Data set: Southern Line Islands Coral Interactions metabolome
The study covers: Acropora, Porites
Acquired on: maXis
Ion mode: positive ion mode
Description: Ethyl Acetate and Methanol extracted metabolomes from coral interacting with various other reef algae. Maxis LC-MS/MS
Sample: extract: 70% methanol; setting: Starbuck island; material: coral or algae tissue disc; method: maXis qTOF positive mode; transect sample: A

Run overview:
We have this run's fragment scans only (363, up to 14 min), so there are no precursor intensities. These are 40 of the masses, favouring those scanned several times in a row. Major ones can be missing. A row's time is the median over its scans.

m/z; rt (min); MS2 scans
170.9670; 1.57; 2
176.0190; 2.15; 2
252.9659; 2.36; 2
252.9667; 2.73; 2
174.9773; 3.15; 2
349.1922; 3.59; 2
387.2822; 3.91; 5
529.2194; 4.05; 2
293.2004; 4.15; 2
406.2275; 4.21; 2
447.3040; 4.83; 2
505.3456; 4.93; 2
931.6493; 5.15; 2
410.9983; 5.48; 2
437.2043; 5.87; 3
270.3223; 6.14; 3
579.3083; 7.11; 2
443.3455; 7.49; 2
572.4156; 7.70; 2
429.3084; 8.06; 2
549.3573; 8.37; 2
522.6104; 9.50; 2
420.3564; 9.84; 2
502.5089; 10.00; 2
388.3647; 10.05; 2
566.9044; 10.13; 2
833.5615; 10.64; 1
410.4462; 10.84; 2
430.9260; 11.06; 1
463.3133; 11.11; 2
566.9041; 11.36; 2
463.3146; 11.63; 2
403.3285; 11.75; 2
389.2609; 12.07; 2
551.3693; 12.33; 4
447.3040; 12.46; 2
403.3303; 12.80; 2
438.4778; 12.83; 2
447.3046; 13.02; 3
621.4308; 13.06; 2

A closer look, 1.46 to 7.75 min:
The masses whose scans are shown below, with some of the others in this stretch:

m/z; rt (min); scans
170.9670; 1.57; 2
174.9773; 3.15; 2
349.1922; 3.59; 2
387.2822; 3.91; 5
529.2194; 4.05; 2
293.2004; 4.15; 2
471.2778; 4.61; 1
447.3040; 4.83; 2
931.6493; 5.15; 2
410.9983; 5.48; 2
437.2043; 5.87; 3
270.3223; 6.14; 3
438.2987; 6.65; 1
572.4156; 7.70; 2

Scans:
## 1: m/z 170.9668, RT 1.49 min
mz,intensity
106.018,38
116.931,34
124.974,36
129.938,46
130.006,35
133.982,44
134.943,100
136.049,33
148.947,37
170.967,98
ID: Reads as inorganic or metal-containing ion. A better scan would help confirm this.

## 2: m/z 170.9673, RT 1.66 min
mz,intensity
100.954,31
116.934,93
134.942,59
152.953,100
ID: Reads as inorganic or metal-containing ion.

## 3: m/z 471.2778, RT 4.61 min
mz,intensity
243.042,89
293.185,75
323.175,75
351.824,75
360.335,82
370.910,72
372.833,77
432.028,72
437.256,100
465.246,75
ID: Tentative composition C26H40NaO6+. This ion alone may not settle the call. Some main peaks are unassigned, so the spectrum may be mixed.

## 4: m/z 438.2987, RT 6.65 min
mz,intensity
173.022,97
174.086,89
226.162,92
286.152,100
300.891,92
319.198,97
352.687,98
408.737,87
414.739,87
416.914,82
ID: Tentative composition C21H45NO6P+. A better scan would help confirm this.

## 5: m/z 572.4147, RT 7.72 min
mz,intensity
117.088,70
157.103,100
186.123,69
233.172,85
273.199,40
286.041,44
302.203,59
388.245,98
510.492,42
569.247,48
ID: Tentative composition C31H58NO8+. This spectrum alone may not be enough to confirm it.

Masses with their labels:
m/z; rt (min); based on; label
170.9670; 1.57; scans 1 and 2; probably an inorganic or metal-containing ion
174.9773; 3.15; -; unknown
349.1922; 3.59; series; probably an ethoxylated polymer, one of a series 44.026 Da apart in neutral mass
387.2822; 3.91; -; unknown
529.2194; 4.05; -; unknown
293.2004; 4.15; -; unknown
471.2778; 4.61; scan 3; tentatively C26H40NaO6+ (the spectrum may be mixed)
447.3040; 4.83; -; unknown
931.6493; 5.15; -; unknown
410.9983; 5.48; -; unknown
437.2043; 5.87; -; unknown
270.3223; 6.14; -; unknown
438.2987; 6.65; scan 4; tentatively C21H45NO6P+
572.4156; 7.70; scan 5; tentatively C31H58NO8+